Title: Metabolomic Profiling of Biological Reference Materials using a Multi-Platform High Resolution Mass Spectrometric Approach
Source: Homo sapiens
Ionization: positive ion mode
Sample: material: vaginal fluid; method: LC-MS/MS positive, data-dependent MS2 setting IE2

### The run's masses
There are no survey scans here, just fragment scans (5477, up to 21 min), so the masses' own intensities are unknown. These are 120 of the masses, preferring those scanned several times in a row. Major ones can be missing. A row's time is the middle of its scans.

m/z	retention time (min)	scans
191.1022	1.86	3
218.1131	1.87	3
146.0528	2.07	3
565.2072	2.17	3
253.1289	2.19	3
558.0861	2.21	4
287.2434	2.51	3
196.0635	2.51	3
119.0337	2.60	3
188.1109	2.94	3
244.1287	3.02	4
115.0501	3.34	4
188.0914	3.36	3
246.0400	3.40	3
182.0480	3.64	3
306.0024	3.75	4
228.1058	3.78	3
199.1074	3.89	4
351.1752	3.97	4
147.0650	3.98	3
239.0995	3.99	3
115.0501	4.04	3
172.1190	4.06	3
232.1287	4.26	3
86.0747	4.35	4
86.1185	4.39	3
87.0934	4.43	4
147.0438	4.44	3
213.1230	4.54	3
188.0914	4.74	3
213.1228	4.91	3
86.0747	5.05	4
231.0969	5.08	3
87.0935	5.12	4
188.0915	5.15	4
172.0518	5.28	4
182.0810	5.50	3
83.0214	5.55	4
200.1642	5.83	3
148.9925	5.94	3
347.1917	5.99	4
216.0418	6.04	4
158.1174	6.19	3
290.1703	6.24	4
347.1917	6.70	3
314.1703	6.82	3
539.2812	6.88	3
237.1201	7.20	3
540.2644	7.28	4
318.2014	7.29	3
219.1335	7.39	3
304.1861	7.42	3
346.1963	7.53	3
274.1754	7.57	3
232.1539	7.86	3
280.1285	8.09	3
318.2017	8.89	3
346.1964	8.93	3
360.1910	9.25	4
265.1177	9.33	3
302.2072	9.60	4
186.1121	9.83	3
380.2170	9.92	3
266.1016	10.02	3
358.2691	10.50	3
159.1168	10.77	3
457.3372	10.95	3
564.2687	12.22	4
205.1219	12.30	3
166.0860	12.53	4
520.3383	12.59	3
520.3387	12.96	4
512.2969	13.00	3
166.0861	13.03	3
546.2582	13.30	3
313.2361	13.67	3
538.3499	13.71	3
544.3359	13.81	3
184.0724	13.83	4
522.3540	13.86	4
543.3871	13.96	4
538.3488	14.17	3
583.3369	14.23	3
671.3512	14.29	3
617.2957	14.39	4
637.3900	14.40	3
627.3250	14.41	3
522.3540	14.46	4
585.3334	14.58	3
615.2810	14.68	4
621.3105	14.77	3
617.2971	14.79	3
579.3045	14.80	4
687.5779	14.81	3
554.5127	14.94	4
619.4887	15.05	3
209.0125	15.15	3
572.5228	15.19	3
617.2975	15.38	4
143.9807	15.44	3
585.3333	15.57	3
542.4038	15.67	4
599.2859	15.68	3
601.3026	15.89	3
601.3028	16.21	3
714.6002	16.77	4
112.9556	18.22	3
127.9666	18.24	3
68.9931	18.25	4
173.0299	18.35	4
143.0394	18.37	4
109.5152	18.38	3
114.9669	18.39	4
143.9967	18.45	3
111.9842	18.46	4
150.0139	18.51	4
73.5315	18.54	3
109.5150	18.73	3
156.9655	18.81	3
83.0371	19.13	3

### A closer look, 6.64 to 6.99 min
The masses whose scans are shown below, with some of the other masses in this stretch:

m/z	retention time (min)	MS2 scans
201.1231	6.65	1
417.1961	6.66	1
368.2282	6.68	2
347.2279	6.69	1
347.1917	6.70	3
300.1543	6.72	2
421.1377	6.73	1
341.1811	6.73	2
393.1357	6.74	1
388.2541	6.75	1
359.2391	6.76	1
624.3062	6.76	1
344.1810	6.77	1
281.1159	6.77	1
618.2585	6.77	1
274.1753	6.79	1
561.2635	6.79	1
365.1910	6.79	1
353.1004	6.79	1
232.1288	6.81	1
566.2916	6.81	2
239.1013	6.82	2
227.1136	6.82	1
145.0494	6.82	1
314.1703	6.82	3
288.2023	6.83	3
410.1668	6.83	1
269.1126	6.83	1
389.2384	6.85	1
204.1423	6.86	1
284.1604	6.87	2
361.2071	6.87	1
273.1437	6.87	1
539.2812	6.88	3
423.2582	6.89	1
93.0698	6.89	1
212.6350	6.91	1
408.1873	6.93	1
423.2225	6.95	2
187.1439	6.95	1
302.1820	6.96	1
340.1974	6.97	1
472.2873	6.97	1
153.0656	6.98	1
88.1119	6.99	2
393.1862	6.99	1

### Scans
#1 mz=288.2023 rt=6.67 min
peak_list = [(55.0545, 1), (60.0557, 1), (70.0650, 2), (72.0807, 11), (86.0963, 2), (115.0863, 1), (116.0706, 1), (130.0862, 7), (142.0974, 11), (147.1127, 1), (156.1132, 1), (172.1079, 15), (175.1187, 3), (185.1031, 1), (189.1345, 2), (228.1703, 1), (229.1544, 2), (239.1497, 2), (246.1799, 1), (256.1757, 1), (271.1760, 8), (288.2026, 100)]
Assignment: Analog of Valylarginine (CC(C)C(N)C(=O)NC(CCCN=C(N)N)C(=O)O); mass difference +14.0157, +CH2. 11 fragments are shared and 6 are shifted. Ion C12H26N5O3+, neutral C12H25N5O3. Treat the relationship as a lead only.
Peaks: 288.2026 C12H26N5O3+ (precursor) | 271.1760 C12H23N4O3+ (loss of NH3) | 256.1757 C11H22N5O2+ (loss of CH4O) | 239.1497 C11H19N4O2+ | 229.1544 C11H21N2O3+ (loss of CH5N3) | 228.1703 C11H22N3O2+ (loss of CH4N2O) | 189.1345 C7H17N4O2+ (loss of C5H9NO) | 185.1031 C7H13N4O2+ (loss of C5H13NO) | 175.1187 C6H15N4O2+ (loss of C6H11NO) | 172.1079 C7H14N3O2+ (loss of C5H12N2O) | 156.1132 C7H14N3O+ (loss of C5H12N2O2) | 147.1127 C6H15N2O2+ (loss of C6H11N3O) | 142.0974 C6H12N3O+ (loss of C6H14N2O2) | 130.0862 C6H12NO2+ (loss of C6H14N4O) | 116.0706 C5H10NO2+ (loss of C7H16N4O) | 115.0863 C5H11N2O+ (loss of C7H15N3O2) | 86.0963 C5H12N+ | 72.0807 C4H10N+ | 70.0650 C4H8N+ | 55.0545 C4H7+

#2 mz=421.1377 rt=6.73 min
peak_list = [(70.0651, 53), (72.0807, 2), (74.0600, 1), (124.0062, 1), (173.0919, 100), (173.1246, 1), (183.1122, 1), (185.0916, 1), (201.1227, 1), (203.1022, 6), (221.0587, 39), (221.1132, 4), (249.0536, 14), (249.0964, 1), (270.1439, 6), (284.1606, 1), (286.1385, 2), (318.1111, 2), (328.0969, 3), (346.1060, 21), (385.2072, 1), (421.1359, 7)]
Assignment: Formula candidates: C15H25N4O8S+ 0.46; C23H21N2O6+ 0.08. Mass differences fit C2H5NO2 to 346.1060. Fragments with one fitting formula: 173.0919 C7H13N2O3+, 70.0651 C4H8N+. Often a marker: 70.0651 (proline immonium); isomers are possible.

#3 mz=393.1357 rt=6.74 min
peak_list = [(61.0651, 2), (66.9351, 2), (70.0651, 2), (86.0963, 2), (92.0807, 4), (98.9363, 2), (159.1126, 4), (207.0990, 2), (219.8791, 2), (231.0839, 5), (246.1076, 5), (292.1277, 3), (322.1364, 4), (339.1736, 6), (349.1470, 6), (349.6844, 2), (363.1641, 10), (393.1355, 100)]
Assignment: Mass differences fit CO2 to 349.1470, C6H10O5 to 231.0839. Fragments with one fitting formula: 159.1126 C7H15N2O2+, 86.0963 C5H12N+, 70.0651 C4H8N+, 61.0651 C3H9O+. Often a marker: 86.0963 (leucine or isoleucine immonium), 70.0651 (proline immonium); isomers are possible.

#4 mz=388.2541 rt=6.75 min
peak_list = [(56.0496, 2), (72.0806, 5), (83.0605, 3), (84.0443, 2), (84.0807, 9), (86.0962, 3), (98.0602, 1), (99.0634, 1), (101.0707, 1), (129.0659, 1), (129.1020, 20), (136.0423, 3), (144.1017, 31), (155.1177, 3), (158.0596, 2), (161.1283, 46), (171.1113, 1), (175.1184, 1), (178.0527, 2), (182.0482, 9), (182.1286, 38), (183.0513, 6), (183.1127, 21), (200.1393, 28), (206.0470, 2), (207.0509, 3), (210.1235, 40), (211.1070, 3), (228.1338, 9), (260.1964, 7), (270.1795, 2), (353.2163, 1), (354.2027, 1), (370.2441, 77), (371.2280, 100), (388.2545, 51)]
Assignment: Likely formula C17H33N5O5 ([M+H]+, ion C17H34N5O5+). (p = 0.99). Class: Polypeptides.
Ranked candidates for C17H33N5O5 [M+H]+: COC(=O)C(CCCCN)NC(=O)C(NC(=O)C(N)CCC(N)=O)C(C)C (in silico) (0.13) | other (0.87)
Peaks: 388.2545 C17H34N5O5+ (precursor) | 371.2280 C17H31N4O5+ (loss of NH3) | 370.2441 C17H32N5O4+ (loss of H2O) | 260.1964 C12H26N3O3+ (loss of C5H8N2O2) | 228.1338 C10H18N3O3+ (loss of C7H16N2O2) | 210.1235 C10H16N3O2+ (loss of C7H18N2O3) | 200.1393 C9H18N3O2+ (loss of C8H16N2O3) | 183.1127 C9H15N2O2+ | 183.0513 C6H7N4O3+ | 182.1286 C9H16N3O+ | 161.1283 C7H17N2O2+ | 144.1017 C7H14NO2+ | 129.1020 C6H13N2O+ | 84.0807 C5H10N+ | 72.0806 C4H10N+

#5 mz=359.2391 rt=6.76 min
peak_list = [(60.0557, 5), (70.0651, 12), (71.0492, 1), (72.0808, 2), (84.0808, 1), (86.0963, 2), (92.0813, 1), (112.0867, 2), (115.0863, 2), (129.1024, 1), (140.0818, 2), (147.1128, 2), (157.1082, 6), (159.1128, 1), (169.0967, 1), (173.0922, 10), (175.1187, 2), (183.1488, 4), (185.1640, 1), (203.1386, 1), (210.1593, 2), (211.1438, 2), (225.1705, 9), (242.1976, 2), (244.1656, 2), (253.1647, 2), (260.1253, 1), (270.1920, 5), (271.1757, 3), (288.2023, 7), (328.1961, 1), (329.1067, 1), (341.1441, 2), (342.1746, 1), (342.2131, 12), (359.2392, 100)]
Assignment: Likely formula C15H30N6O4 ([M+H]+, ion C15H31N6O4+). (p = 0.94). Class: Polypeptides.
Ranked candidates for C15H30N6O4 [M+H]+: Arg-Leu-Ala, CC(C)CC(NC(=O)C(N)CCCN=C(N)N)C(=O)NC(C)C(=O)O (0.16) | Arg-Ile-Ala, CCC(C)C(NC(=O)C(N)CCCN=C(N)N)C(=O)NC(C)C(=O)O (0.09) | other (0.75)
Peaks: 359.2392 C15H31N6O4+ (precursor) | 342.2131 C15H28N5O4+ (loss of NH3) | 288.2023 C12H26N5O3+ (loss of C3H5NO) | 271.1757 C12H23N4O3+ (loss of C3H8N2O) | 270.1920 C12H24N5O2+ (loss of C3H7NO2) | 253.1647 C12H21N4O2+ (loss of C3H10N2O2) | 244.1656 C11H22N3O3+ (loss of C4H9N3O) | 242.1976 C11H24N5O+ (loss of C4H7NO3) | 225.1705 C11H21N4O+ (loss of C4H10N2O3) | 211.1438 C11H19N2O2+ (loss of C4H12N4O2) | 210.1593 C11H20N3O+ (loss of C4H11N3O3) | 203.1386 C9H19N2O3+ (loss of C6H12N4O) | 185.1640 C10H21N2O+ (loss of C5H10N4O3) | 183.1488 C10H19N2O+ (loss of C5H12N4O3) | 175.1187 C6H15N4O2+ (loss of C9H16N2O2) | 173.0922 C7H13N2O3+ (loss of C8H18N4O) | 169.0967 C8H13N2O2+ (loss of C7H18N4O2) | 157.1082 C6H13N4O+ | 147.1128 C6H15N2O2+ | 140.0818 C6H10N3O+ | 129.1024 C6H13N2O+ | 115.0863 C5H11N2O+ | 112.0867 C5H10N3+ | 86.0963 C5H12N+ | 84.0808 C5H10N+ | 72.0808 C4H10N+ | 71.0492 C4H7O+ | 70.0651 C4H8N+

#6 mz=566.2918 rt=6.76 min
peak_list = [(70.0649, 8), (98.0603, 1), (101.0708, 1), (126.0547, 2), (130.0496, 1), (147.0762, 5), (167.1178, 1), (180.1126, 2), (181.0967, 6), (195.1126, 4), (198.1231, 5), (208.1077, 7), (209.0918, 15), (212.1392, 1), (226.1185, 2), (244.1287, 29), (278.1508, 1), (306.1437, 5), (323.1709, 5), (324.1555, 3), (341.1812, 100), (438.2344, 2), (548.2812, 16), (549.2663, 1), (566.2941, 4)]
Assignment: Likely formula C25H39N7O8 ([M+H]+, ion C25H40N7O8+). (p = 1.00). Class: Polypeptides.
Ranked candidates for C25H39N7O8 [M+H]+: NC(=O)CCC(N)C(=O)N1CCCC1C(=O)N1CCCC1C(=O)N1CCCC1C(=O)NC(CCC(N)=O)C(=O)O (in silico) (0.18) | other (0.82)
Peaks: 566.2941 C25H40N7O8+ (precursor) | 548.2812 C25H38N7O7+ (loss of H2O) | 341.1812 C15H25N4O5+ | 323.1709 C15H23N4O4+ | 306.1437 C15H20N3O4+ | 244.1287 C10H18N3O4+ | 209.0918 C10H13N2O3+ | 208.1077 C10H14N3O2+ | 198.1231 C9H16N3O2+ | 181.0967 C9H13N2O2+ | 147.0762 C5H11N2O3+ | 70.0649 C4H8N+

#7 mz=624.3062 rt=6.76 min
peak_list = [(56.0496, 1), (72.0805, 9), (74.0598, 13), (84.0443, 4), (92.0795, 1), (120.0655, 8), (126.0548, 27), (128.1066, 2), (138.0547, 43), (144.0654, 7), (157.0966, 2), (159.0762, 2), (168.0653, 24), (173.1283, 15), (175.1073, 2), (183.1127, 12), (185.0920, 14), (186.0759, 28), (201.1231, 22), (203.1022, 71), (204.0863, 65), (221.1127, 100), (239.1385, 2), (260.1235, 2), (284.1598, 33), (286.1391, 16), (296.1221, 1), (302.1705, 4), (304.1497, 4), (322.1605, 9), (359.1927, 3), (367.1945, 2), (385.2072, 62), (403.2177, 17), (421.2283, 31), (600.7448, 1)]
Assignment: Likely formula C25H45N5O13 ([M+H]+, ion C25H46N5O13+). (p = 0.99). Class: Carboxylic acids and derivatives.
Peaks: 421.2283 C17H33N4O8+ | 322.1605 C12H24N3O7+ | 304.1497 C12H22N3O6+ | 302.1705 C13H24N3O5+ | 286.1391 C12H20N3O5+ | 284.1598 C13H22N3O4+ | 221.1127 C8H17N2O5+ | 204.0863 C8H14NO5+ | 203.1022 C8H15N2O4+ | 201.1231 C9H17N2O3+ | 186.0759 C8H12NO4+ | 185.0920 C8H13N2O3+ | 183.1127 C9H15N2O2+ | 173.1283 C8H17N2O2+ | 168.0653 C8H10NO3+ | 144.0654 C6H10NO3+ | 138.0547 C7H8NO2+ | 126.0548 C6H8NO2+ | 120.0655 C4H10NO3+ | 74.0598 C3H8NO+ | 72.0805 C4H10N+

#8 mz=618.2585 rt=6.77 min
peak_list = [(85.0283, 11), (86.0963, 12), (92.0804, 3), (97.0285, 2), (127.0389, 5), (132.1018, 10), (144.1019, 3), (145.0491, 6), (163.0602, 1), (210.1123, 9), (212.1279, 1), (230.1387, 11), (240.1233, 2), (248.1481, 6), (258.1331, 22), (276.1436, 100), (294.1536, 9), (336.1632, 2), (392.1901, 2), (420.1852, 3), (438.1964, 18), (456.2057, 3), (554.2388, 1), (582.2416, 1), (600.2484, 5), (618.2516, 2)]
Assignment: Likely formula C24H43NO17 ([M+H]+, ion C24H44NO17+). (p = 0.96).
Peaks: 600.2484 C24H42NO16+ (loss of H2O) | 438.1964 C18H32NO11+ (loss of C6H12O6) | 294.1536 C12H24NO7+ | 276.1436 C12H22NO6+ | 258.1331 C12H20NO5+ | 248.1481 C11H22NO5+ | 230.1387 C11H20NO4+ | 210.1123 C11H16NO3+ | 145.0491 C6H9O4+ | 132.1018 C6H14NO2+ | 127.0389 C6H7O3+ | 86.0963 C5H12N+ | 85.0283 C4H5O2+

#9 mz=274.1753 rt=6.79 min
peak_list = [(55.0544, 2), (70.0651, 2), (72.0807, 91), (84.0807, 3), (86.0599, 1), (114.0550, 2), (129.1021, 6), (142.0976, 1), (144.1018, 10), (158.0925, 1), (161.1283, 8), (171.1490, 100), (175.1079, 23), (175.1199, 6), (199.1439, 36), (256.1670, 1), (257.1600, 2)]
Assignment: [M+H]+ of C12H23N3O4; a weak lead is Val-Val-Gly, CC(C)C(N)C(=O)NC(C(=O)NCC(=O)O)C(C)C or something close to it. (p = 0.57).
Peaks: 199.1439 C10H19N2O2+ (loss of C2H5NO2) | 175.1079 C7H15N2O3+ (loss of C5H9NO) | 171.1490 C9H19N2O+ (loss of C3H5NO3) | 161.1283 C7H17N2O2+ (loss of C5H7NO2) | 144.1018 C7H14NO2+ (loss of C5H10N2O2) | 129.1021 C6H13N2O+ (loss of C6H11NO3) | 72.0807 C4H10N+

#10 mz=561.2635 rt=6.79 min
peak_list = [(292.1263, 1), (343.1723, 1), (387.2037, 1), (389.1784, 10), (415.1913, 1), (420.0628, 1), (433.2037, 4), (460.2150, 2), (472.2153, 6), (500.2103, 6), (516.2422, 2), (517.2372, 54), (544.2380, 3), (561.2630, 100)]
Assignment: Tentative composition C24H38N6NaO8+. (p = 0.86).
Peaks: 561.2630 C24H38N6NaO8+ (precursor) | 544.2380 C24H35N5NaO8+ (loss of NH3) | 517.2372 C22H34N6NaO7+ (loss of C2H4O) | 516.2422 C23H35N5NaO7+ (loss of CH3NO) | 500.2103 C22H31N5NaO7+ (loss of C2H7NO) | 472.2153 C21H31N5NaO6+ (loss of C3H7NO2)

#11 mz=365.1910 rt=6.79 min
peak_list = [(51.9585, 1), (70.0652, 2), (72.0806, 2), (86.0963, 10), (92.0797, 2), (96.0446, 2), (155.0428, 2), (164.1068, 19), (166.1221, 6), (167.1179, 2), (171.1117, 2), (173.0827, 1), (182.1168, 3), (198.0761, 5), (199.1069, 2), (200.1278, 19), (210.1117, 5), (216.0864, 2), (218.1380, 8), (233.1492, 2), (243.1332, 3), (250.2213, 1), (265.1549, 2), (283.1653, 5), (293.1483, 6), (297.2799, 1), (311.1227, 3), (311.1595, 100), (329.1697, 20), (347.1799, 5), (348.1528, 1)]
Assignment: Likely formula C15H28N2O8 ([M+H]+, ion C15H29N2O8+). (p = 0.77).
Peaks: 347.1799 C15H27N2O7+ (loss of H2O) | 329.1697 C15H25N2O6+ (loss of 2 H2O) | 311.1595 C15H23N2O5+ (loss of 3 H2O) | 293.1483 C15H21N2O4+ | 283.1653 C14H23N2O4+ | 218.1380 C10H20NO4+ (loss of C5H9NO4) | 200.1278 C10H18NO3+ (loss of C5H11NO5) | 198.0761 C9H12NO4+ | 166.1221 C10H16NO+ (loss of C5H13NO7) | 164.1068 C10H14NO+ | 86.0963 C5H12N+

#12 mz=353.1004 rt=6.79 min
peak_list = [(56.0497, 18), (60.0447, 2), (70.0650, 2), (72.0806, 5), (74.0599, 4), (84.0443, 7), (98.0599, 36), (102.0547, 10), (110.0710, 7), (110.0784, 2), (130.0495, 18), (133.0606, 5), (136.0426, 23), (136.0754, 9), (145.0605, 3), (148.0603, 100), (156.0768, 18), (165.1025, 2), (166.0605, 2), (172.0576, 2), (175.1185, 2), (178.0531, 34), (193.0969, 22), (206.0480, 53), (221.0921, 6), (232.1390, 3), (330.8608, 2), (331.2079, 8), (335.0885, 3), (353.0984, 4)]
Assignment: Formula candidates: C12H21N2O8S+ 0.56. The first would be C12H20N2O8S as [M+H]+. If C12H21N2O8S+: assigned product ions: 221.0921 C11H13N2O3+, 206.0480 C7H12NO4S+, 193.0969 C10H13N2O2+, 178.0531 C6H12NO3S+, 148.0603 C5H10NO4+, 136.0754 C8H10NO+, 136.0426 C4H10NO2S+, 133.0606 C4H9N2O3+, 130.0495 C5H8NO3+, 102.0547 C4H8NO2+, 98.0599 C5H8NO+, 84.0443 C4H6NO+, 72.0806 C4H10N+, 56.0497 C3H6N+.

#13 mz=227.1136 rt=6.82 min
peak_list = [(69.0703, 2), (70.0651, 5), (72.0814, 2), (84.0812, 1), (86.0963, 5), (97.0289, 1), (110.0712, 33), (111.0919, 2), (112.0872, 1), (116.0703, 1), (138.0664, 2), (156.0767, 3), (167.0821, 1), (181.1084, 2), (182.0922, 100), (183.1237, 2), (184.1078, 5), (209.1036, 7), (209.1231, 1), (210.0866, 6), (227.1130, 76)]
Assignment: Likely formula C9H14N4O3 ([M+H]+, ion C9H15N4O3+). (p = 0.96). Class: Carboxylic acids and derivatives.
Ranked candidates for C9H14N4O3 [M+H]+: Carnosine, NCCC(=O)NC(Cc1cnc[nH]1)C(=O)O (0.15) | CC(NC(=O)C(N)Cc1cnc[nH]1)C(=O)O (0.06) | Alanylhistidine, CC(N)C(=O)NC(Cc1cnc[nH]1)C(=O)O (0.06) | other (0.73)
Peaks: 227.1130 C9H15N4O3+ (precursor) | 210.0866 C9H12N3O3+ (loss of NH3) | 209.1036 C9H13N4O2+ (loss of H2O) | 184.1078 C8H14N3O2+ (loss of HNCO) | 182.0922 C8H12N3O2+ (loss of CH3NO) | 110.0712 C5H8N3+ (loss of C4H7NO3) | 86.0963 C5H12N+ (loss of C4H3N3O3) | 70.0651 C4H8N+ (loss of C5H7N3O3)

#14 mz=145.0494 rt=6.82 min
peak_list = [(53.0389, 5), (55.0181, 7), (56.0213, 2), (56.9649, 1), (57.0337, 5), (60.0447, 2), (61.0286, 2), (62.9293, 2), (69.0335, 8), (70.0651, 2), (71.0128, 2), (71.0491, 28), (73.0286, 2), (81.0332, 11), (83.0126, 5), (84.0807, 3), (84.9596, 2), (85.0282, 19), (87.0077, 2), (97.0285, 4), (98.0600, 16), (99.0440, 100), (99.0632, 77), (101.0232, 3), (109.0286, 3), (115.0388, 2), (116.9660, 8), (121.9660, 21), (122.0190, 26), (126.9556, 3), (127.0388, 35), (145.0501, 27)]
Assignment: Ion formula C6H9O4+; adduct and structure open. (p = 1.00).
Peaks: 145.0501 C6H9O4+ (precursor) | 127.0388 C6H7O3+ (loss of H2O) | 99.0440 C5H7O2+ (loss of CH2O2) | 85.0282 C4H5O2+ (loss of C2H4O2) | 83.0126 C4H3O2+ (loss of C2H6O2) | 81.0332 C5H5O+ (loss of CH2O2 + H2O) | 71.0491 C4H7O+ (loss of C2H2O3) | 69.0335 C4H5O+ (loss of C2H4O3) | 57.0337 C3H5O+ (loss of C3H4O3) | 55.0181 C3H3O+ (loss of C3H6O3) | 53.0389 C4H5+ (loss of C2H4O4)

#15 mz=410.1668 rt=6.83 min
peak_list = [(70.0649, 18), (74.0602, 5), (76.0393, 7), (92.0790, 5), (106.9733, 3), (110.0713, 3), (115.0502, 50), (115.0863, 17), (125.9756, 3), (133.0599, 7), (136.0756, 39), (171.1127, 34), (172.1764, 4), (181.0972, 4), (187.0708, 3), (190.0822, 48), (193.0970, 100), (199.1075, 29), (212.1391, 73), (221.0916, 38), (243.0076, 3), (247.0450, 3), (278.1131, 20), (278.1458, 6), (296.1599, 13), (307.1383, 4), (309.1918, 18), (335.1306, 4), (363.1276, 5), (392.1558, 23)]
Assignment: Likely formula C17H23N5O7 ([M+H]+, ion C17H24N5O7+). (p = 0.72).
Ranked candidates for C17H23N5O7 [M+H]+: NCC(=O)NC(Cc1ccc(O)cc1)C(=O)NCC(=O)NCC(=O)NCC(=O)O (in silico) (0.11) | NCC(=O)NC(Cc1ccc(O)cc1)C(=O)NCC(=O)NC(CC(N)=O)C(=O)O (in silico) (0.04) | other (0.85)
Peaks: 392.1558 C17H22N5O6+ (loss of H2O) | 296.1599 C14H22N3O4+ (loss of C3H2N2O3) | 278.1458 C9H20N5O5+ (loss of C8H4O2) | 278.1131 C13H16N3O4+ (loss of C4H8N2O3) | 221.0916 C11H13N2O3+ (loss of C6H11N3O4) | 212.1391 C10H18N3O2+ (loss of C7H6N2O5) | 199.1075 C9H15N2O3+ | 193.0970 C10H13N2O2+ | 190.0822 C6H12N3O4+ | 171.1127 C8H15N2O2+ | 136.0756 C8H10NO+ | 133.0599 C4H9N2O3+ | 115.0863 C5H11N2O+ | 115.0502 C4H7N2O2+ | 76.0393 C2H6NO2+ | 74.0602 C3H8NO+ | 70.0649 C4H8N+

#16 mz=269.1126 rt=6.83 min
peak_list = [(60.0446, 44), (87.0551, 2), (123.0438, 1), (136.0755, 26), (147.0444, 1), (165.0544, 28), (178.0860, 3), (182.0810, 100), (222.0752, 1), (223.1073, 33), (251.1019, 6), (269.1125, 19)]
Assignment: Ser-Tyr, C12H16N2O5, [M+H]+, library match (level 2). SMILES c1cc(CC(NC(=O)C(N)CO)C(=O)O)ccc1O. Compound class: Organic acids and derivatives / Carboxylic acids and derivatives.
Peaks: 269.1125 C12H17N2O5+ (precursor) | 251.1019 C12H15N2O4+ (loss of H2O) | 223.1073 C11H15N2O3+ (loss of CH2O2) | 182.0810 C9H12NO3+ (piece *NC(Cc1ccc(O)cc1)C(=O)O) | 178.0860 C10H12NO2+ (loss of C2H5NO3) | 165.0544 C9H9O3+ (piece *C(Cc1ccc(O)cc1)C(=O)O) | 147.0444 C9H7O2+ (loss of C3H10N2O3) | 136.0755 C8H10NO+ tyrosine immonium | 123.0438 C7H7O2+ (loss of C5H10N2O3) | 87.0551 C3H7N2O+ (loss of C9H10O4) | 60.0446 C2H6NO+

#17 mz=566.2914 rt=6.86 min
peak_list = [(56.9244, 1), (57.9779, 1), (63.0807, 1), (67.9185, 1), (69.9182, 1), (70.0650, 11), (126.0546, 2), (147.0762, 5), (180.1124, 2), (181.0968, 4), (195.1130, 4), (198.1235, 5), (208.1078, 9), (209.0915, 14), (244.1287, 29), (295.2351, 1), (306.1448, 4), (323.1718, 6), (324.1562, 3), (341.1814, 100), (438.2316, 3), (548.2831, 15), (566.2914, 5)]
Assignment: Likely formula C25H39N7O8 ([M+H]+, ion C25H40N7O8+). (p = 1.00). Class: Polypeptides.
Ranked candidates for C25H39N7O8 [M+H]+: NC(=O)CCC(N)C(=O)N1CCCC1C(=O)N1CCCC1C(=O)N1CCCC1C(=O)NC(CCC(N)=O)C(=O)O (in silico) (0.18) | other (0.82)
Peaks: 566.2914 C25H40N7O8+ (precursor) | 548.2831 C25H38N7O7+ (loss of H2O) | 341.1814 C15H25N4O5+ | 323.1718 C15H23N4O4+ | 244.1287 C10H18N3O4+ | 209.0915 C10H13N2O3+ | 208.1078 C10H14N3O2+ | 198.1235 C9H16N3O2+ | 181.0968 C9H13N2O2+ | 147.0762 C5H11N2O3+ | 70.0650 C4H8N+

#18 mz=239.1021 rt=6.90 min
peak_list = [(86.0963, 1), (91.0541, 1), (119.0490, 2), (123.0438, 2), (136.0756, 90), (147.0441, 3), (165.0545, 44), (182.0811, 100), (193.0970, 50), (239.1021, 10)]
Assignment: C11H14N2O4, seen as [M+H]+. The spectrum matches Gly-Tyr, NCC(O)=NC(Cc1ccc(O)cc1)C(=O)O (MSI level 2). (Organic acids and derivatives > Carboxylic acids and derivatives).
Peaks: 239.1021 C11H15N2O4+ (precursor) | 193.0970 C10H13N2O2+ (loss of CH2O2) | 182.0811 C9H12NO3+ (loss of C2H3NO) | 165.0545 C9H9O3+ (piece *C(Cc1ccc(O)cc1)C(=O)O) | 147.0441 C9H7O2+ (loss of C2H8N2O2) | 136.0756 C8H10NO+ tyrosine immonium | 123.0438 C7H7O2+ (loss of C4H8N2O2) | 119.0490 C8H7O+ (loss of C3H8N2O3) | 91.0541 C7H7+ benzyl/tropylium

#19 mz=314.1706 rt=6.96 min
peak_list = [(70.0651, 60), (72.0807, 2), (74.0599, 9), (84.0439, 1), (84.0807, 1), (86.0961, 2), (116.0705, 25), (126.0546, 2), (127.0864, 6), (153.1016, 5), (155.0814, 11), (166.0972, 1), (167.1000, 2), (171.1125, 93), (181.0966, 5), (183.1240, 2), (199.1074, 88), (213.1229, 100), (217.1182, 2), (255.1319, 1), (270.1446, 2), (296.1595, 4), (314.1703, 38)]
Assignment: Ion formula C14H24N3O5+; adduct and structure open. (p = 1.00). Class: Polypeptides.
Peaks: 314.1703 C14H24N3O5+ (precursor) | 213.1229 C10H17N2O3+ (loss of C4H7NO2) | 199.1074 C9H15N2O3+ (loss of C5H9NO2) | 181.0966 C9H13N2O2+ (loss of C5H11NO3) | 171.1125 C8H15N2O2+ (loss of C6H9NO3) | 155.0814 C7H11N2O2+ (loss of C7H13NO3) | 153.1016 C8H13N2O+ (loss of C6H11NO4) | 127.0864 C6H11N2O+ (loss of C8H13NO4) | 116.0705 C5H10NO2+ (loss of C9H14N2O3) | 74.0599 C3H8NO+ | 70.0651 C4H8N+

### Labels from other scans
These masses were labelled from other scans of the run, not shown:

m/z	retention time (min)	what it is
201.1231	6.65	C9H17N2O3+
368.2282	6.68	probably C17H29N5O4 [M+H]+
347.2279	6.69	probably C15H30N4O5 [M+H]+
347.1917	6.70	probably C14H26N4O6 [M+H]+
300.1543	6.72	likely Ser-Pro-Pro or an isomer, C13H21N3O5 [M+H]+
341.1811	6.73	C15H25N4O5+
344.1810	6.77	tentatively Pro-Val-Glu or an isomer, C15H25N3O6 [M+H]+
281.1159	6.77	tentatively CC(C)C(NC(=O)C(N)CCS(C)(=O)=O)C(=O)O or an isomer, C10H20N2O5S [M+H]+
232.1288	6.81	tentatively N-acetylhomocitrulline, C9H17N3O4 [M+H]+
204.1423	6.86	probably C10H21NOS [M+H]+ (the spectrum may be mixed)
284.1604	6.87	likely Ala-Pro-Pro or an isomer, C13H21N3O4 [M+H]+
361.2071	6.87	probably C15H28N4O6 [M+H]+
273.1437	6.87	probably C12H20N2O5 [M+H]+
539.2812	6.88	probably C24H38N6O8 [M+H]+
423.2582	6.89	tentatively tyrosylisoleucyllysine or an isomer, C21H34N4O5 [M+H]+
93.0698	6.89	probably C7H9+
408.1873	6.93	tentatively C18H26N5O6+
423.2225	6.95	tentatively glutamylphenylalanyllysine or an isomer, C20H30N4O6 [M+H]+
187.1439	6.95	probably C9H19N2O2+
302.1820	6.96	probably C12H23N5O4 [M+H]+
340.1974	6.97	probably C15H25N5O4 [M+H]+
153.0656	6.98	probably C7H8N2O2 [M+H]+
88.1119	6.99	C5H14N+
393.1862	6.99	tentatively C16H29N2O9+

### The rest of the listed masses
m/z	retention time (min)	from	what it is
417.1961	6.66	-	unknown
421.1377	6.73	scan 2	unknown
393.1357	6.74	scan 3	unknown
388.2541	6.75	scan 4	probably C17H33N5O5 [M+H]+
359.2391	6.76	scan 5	probably C15H30N6O4 [M+H]+
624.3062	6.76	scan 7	probably C25H45N5O13 [M+H]+
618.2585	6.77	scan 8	probably C24H43NO17 [M+H]+
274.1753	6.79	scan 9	tentatively Val-Val-Gly or an isomer, C12H23N3O4 [M+H]+
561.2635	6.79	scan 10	tentatively C24H38N6NaO8+
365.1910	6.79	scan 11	probably C15H28N2O8 [M+H]+
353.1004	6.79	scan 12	unknown
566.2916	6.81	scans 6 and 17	probably C25H39N7O8 [M+H]+
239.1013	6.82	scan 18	putatively Gly-Tyr, C11H14N2O4 [M+H]+
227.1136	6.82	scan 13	probably C9H14N4O3 [M+H]+
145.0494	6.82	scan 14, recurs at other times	C6H9O4+ (perhaps background, or a peak's tail)
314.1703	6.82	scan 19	C14H24N3O5+
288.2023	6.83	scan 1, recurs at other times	C12H26N5O3+ (perhaps background, or a peak's tail)
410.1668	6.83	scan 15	probably C17H23N5O7 [M+H]+
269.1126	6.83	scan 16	putatively Ser-Tyr, C12H16N2O5 [M+H]+
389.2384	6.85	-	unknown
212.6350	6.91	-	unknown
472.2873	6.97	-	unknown